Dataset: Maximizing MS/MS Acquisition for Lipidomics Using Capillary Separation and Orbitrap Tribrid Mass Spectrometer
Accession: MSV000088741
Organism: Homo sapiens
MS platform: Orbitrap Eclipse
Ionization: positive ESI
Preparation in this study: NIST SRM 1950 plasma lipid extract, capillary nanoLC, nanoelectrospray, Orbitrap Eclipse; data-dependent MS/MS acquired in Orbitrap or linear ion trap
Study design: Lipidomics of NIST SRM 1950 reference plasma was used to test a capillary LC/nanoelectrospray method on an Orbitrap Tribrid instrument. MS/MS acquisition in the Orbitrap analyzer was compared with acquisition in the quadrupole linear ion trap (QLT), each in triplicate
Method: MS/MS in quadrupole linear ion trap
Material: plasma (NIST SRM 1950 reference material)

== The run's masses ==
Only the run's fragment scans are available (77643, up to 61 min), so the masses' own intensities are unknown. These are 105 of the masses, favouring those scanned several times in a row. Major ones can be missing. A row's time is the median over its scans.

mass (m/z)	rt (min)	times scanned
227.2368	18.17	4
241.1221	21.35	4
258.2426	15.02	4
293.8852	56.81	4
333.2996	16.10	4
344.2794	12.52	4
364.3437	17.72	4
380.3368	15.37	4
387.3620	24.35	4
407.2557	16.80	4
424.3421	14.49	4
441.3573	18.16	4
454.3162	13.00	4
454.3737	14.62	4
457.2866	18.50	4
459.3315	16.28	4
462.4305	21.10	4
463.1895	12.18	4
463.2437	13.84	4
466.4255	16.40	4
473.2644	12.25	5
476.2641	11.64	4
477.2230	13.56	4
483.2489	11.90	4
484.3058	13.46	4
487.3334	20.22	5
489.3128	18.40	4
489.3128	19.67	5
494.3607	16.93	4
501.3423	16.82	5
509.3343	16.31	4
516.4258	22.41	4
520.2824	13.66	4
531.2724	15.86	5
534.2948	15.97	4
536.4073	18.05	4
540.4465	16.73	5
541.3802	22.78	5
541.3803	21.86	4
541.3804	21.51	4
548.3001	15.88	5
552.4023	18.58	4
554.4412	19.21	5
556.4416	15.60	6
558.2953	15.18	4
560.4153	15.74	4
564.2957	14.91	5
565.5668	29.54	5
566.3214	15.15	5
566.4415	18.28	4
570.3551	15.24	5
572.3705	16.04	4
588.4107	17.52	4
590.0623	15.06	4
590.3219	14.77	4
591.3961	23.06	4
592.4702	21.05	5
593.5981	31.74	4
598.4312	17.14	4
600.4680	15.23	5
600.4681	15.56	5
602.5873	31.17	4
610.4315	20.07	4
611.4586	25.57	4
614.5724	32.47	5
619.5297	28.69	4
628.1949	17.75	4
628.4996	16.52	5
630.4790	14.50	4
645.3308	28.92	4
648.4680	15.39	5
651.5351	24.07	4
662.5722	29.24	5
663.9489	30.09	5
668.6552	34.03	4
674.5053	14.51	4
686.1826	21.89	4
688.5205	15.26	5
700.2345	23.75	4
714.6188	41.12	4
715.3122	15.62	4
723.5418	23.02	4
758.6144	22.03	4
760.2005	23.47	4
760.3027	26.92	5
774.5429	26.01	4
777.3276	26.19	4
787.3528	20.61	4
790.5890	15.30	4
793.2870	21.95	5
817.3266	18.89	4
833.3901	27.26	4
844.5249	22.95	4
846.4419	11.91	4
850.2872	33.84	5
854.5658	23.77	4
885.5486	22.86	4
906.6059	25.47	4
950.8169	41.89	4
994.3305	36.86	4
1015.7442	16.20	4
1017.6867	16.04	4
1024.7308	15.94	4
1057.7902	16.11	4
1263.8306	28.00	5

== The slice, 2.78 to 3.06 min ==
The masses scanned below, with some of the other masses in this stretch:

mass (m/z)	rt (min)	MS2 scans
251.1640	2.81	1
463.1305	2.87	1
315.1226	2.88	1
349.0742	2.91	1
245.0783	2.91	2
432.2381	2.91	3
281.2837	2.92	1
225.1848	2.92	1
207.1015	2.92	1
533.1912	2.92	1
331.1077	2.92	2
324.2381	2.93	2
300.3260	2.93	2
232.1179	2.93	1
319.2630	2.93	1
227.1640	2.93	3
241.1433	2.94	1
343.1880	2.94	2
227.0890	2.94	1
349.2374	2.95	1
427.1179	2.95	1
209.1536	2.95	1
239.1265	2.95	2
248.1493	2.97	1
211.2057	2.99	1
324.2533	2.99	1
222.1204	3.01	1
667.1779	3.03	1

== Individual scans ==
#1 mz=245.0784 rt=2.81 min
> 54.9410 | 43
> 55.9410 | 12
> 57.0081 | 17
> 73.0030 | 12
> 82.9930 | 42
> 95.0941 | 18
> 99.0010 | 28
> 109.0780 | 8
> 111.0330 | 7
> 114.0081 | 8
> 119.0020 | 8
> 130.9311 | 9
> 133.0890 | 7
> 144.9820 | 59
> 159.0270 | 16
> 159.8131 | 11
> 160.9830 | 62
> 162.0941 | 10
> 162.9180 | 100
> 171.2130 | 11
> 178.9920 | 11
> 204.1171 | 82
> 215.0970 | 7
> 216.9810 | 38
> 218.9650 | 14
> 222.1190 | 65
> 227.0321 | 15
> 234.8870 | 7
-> Best ion formula, uncertain: C12H14NaO4+. Much of the strong signal is not assigned to this ion.

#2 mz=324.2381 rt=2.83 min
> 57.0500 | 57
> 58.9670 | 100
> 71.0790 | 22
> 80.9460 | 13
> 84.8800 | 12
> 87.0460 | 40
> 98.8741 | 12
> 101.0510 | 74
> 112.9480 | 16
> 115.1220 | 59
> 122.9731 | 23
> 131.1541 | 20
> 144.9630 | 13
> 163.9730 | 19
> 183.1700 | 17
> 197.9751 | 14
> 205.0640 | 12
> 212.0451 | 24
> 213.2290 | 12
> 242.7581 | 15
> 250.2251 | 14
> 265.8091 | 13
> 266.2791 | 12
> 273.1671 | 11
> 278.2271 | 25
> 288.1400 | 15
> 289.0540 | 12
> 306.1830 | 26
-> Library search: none. Formula: undetermined.

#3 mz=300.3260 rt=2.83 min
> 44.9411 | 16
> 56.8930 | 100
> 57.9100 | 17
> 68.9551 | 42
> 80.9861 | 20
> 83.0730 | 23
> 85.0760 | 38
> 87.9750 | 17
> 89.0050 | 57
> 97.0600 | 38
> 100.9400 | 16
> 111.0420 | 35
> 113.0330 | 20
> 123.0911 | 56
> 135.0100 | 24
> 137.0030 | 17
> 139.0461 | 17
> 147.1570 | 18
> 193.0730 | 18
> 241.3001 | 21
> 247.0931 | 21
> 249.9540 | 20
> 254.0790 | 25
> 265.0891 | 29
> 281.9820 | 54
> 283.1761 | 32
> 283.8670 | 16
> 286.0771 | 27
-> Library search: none. Formula: undetermined.

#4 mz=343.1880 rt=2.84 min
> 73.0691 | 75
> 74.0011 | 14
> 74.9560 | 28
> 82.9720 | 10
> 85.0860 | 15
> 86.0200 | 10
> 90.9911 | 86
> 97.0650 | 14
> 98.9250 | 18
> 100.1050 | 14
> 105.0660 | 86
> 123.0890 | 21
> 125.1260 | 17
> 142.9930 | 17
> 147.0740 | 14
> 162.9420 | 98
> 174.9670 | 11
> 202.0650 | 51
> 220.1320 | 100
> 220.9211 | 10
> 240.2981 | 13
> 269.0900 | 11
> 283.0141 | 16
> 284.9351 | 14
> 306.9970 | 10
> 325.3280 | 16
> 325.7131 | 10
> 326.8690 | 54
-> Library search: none. Formula: undetermined.

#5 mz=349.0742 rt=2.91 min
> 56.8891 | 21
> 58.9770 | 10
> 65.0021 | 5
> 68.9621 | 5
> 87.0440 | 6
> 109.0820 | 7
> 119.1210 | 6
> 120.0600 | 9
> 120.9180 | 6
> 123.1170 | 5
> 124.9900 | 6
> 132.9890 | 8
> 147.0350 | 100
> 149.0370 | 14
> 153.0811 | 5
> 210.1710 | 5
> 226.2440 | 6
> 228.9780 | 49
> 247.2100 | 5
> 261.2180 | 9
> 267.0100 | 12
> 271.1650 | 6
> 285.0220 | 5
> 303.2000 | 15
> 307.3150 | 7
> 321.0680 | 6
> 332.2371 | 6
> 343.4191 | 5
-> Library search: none. Formula: undetermined.

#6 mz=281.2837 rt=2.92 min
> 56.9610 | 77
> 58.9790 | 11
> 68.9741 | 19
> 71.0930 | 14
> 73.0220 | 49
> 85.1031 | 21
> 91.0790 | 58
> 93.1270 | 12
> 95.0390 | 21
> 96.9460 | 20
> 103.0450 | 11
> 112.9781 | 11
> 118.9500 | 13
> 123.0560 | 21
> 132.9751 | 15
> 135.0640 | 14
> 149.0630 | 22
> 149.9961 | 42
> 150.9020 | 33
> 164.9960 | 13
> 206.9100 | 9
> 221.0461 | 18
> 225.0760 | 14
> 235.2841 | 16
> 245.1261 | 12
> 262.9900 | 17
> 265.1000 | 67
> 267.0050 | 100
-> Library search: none. Formula: undetermined.

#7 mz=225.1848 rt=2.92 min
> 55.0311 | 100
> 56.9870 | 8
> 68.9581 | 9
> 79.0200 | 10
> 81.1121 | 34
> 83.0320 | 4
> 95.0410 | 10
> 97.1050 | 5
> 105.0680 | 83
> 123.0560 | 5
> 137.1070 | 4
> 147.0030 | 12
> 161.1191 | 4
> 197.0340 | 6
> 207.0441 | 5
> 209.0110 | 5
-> Composition C14H25O2+; not identified further. A better scan would help confirm this.

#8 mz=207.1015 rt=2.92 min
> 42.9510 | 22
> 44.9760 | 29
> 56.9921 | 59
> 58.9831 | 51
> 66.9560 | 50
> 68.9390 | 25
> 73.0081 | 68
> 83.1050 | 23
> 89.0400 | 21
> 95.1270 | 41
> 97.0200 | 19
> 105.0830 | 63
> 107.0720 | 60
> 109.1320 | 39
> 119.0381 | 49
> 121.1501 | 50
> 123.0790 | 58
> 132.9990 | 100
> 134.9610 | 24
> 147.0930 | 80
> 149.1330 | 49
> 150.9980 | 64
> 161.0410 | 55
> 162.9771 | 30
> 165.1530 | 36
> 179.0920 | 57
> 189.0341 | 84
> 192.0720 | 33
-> Best ion formula, uncertain: C12H15O3+. Another ion of the same compound would help confirm this. Much of the strong signal is not assigned to this ion.

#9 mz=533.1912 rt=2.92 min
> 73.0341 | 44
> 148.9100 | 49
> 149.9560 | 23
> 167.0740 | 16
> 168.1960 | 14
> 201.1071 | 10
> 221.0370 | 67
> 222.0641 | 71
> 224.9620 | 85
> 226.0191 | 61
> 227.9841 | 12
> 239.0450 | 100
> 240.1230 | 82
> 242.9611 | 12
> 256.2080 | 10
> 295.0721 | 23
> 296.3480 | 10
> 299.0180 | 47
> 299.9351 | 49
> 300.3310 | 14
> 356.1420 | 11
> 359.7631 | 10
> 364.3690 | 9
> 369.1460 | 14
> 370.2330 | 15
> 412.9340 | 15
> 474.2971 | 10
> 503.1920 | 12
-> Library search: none. Formula: undetermined.

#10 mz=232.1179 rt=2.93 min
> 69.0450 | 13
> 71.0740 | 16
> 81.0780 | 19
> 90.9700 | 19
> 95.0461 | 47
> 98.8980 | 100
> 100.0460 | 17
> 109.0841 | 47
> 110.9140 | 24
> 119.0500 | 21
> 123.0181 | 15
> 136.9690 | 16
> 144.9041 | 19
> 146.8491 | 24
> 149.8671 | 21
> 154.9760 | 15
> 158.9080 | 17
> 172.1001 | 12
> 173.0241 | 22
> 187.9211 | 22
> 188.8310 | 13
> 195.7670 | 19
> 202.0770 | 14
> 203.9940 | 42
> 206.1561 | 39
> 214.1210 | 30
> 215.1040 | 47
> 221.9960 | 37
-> Best ion formula, uncertain: C10H18NO5+. Much of the strong signal is not assigned to this ion.

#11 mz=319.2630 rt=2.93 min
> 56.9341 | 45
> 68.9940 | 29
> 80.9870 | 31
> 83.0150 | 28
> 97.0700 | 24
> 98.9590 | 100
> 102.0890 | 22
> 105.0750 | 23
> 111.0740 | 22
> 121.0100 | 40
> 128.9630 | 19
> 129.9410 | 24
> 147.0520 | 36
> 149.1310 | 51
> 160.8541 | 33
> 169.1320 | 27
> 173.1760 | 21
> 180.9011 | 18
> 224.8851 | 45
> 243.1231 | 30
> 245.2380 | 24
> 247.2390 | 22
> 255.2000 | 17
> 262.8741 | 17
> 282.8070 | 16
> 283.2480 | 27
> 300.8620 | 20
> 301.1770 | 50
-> Best ion formula, uncertain: C21H35O2+.

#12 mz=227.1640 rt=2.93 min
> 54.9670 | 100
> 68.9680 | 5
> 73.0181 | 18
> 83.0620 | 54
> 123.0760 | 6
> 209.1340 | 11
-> Composition C13H23O3+; not identified further. A better scan would help confirm this. Much of the strong signal is not assigned to this ion.

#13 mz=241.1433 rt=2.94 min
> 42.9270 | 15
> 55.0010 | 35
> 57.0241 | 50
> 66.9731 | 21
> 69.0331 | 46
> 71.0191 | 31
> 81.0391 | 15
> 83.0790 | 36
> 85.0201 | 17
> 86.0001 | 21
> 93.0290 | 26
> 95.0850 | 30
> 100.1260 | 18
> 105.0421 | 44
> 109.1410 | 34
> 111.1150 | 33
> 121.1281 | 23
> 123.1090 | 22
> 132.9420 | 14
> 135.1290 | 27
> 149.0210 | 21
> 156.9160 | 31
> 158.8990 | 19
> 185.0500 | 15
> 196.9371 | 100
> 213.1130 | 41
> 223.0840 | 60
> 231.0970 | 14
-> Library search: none. Formula: undetermined. Neutral losses: C6H10O4 to 95.0850.

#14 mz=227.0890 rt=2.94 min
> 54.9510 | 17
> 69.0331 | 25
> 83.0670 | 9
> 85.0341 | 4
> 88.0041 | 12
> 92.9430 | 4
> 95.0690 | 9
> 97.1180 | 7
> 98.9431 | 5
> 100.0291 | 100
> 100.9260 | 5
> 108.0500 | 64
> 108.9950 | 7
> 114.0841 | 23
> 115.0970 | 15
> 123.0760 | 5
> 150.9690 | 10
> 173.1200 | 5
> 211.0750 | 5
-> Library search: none. Formula: undetermined.

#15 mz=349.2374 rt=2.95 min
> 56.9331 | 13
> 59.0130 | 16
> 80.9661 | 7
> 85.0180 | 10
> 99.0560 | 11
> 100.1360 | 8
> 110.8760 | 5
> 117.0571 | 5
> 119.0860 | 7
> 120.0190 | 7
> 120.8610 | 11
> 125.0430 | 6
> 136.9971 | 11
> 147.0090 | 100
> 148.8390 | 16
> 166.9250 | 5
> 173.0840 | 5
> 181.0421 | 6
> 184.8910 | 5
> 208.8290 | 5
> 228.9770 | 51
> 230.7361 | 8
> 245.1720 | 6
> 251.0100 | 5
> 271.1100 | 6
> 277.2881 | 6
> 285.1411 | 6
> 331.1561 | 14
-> Best ion formula, uncertain: C21H33O4+.

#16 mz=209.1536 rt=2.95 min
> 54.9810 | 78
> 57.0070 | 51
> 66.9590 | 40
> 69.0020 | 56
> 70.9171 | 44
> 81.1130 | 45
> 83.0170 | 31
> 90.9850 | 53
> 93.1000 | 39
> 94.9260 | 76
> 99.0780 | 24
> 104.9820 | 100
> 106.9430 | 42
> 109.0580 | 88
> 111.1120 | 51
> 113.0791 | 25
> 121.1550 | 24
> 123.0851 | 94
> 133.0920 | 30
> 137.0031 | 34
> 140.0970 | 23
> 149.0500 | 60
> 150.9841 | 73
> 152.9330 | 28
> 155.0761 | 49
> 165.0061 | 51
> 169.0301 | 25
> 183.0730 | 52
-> Best ion formula, uncertain: C13H21O2+. Much of the strong signal is not assigned to this ion.

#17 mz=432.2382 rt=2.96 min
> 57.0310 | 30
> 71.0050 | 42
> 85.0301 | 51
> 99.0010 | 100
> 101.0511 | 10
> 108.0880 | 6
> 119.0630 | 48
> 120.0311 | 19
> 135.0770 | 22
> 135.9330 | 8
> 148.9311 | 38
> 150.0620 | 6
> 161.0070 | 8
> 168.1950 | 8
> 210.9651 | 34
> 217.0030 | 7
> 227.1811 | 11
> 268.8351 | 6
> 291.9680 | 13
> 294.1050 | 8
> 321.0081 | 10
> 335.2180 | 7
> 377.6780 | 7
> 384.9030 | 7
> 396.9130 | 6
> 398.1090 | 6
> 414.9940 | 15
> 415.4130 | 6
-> Best ion formula, uncertain: C24H34NO6+. Much of the strong signal is not assigned to this ion.

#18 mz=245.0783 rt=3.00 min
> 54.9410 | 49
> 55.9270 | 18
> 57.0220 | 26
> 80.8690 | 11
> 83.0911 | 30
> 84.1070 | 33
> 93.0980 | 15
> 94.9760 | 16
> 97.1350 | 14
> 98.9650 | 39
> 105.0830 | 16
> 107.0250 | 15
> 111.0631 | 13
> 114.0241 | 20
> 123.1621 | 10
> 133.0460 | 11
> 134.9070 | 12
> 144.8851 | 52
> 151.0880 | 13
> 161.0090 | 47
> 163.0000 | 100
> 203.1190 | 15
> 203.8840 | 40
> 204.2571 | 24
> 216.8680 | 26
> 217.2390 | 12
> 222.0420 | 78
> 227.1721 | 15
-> Best ion formula, uncertain: C12H14NaO4+. Much of the strong signal is not assigned to this ion.

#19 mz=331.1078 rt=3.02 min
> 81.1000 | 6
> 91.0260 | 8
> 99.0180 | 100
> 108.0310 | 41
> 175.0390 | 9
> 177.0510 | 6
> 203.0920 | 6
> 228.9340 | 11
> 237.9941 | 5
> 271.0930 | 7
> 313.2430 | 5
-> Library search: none. Candidate ion formulas, none certain: C20H15N2O3+ 0.41.

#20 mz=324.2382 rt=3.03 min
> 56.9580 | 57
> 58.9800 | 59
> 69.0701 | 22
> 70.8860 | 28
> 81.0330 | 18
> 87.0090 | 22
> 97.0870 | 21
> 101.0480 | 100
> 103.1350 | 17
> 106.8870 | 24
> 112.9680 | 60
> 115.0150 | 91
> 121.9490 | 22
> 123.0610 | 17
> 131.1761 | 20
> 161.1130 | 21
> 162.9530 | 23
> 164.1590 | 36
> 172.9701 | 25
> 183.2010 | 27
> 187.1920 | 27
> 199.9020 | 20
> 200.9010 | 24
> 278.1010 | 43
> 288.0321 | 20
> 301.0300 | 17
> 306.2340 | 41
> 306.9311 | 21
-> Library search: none. Formula: undetermined.

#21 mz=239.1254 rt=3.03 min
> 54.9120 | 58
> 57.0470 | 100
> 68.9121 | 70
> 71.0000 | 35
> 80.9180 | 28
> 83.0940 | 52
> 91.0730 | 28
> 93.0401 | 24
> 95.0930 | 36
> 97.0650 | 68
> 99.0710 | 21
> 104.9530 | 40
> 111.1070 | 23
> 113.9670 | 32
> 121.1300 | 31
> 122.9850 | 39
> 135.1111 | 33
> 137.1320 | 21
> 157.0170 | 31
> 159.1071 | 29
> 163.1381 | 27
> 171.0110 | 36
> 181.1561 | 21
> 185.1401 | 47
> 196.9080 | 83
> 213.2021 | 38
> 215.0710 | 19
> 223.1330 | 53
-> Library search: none. Formula: undetermined.

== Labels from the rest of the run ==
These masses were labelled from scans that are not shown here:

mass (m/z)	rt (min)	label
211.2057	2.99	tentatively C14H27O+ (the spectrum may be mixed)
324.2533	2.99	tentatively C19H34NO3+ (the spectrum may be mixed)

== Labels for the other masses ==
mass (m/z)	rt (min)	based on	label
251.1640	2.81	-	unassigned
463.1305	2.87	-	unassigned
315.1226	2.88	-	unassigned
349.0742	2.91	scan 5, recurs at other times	unassigned (perhaps background, or a peak's tail)
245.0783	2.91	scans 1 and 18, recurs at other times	tentatively C12H14NaO4+ (the spectrum may be mixed) (perhaps background, or a peak's tail)
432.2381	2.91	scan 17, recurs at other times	tentatively C24H34NO6+ (the spectrum may be mixed) (perhaps background, or a peak's tail)
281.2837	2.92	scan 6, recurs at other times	unassigned (perhaps background, or a peak's tail)
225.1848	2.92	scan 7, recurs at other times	probably C14H25O2+ (perhaps background, or a peak's tail)
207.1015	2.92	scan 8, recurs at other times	tentatively C12H15O3+ (the spectrum may be mixed) (perhaps background, or a peak's tail)
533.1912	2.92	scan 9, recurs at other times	unassigned (perhaps background, or a peak's tail)
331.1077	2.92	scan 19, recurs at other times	unassigned (perhaps background, or a peak's tail)
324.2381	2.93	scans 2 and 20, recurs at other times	unassigned (perhaps background, or a peak's tail)
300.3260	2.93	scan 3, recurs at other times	unassigned (perhaps background, or a peak's tail)
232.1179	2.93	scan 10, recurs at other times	tentatively C10H18NO5+ (the spectrum may be mixed) (perhaps background, or a peak's tail)
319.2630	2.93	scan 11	tentatively C21H35O2+
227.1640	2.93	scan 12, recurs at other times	probably C13H23O3+ (the spectrum may be mixed) (perhaps background, or a peak's tail)
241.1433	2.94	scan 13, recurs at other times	unassigned (perhaps background, or a peak's tail)
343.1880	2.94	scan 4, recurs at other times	unassigned (perhaps background, or a peak's tail)
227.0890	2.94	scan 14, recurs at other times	unassigned (perhaps background, or a peak's tail)
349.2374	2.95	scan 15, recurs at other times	tentatively C21H33O4+ (perhaps background, or a peak's tail)
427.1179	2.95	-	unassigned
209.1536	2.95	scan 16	tentatively C13H21O2+ (the spectrum may be mixed)
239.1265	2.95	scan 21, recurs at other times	unassigned (perhaps background, or a peak's tail)
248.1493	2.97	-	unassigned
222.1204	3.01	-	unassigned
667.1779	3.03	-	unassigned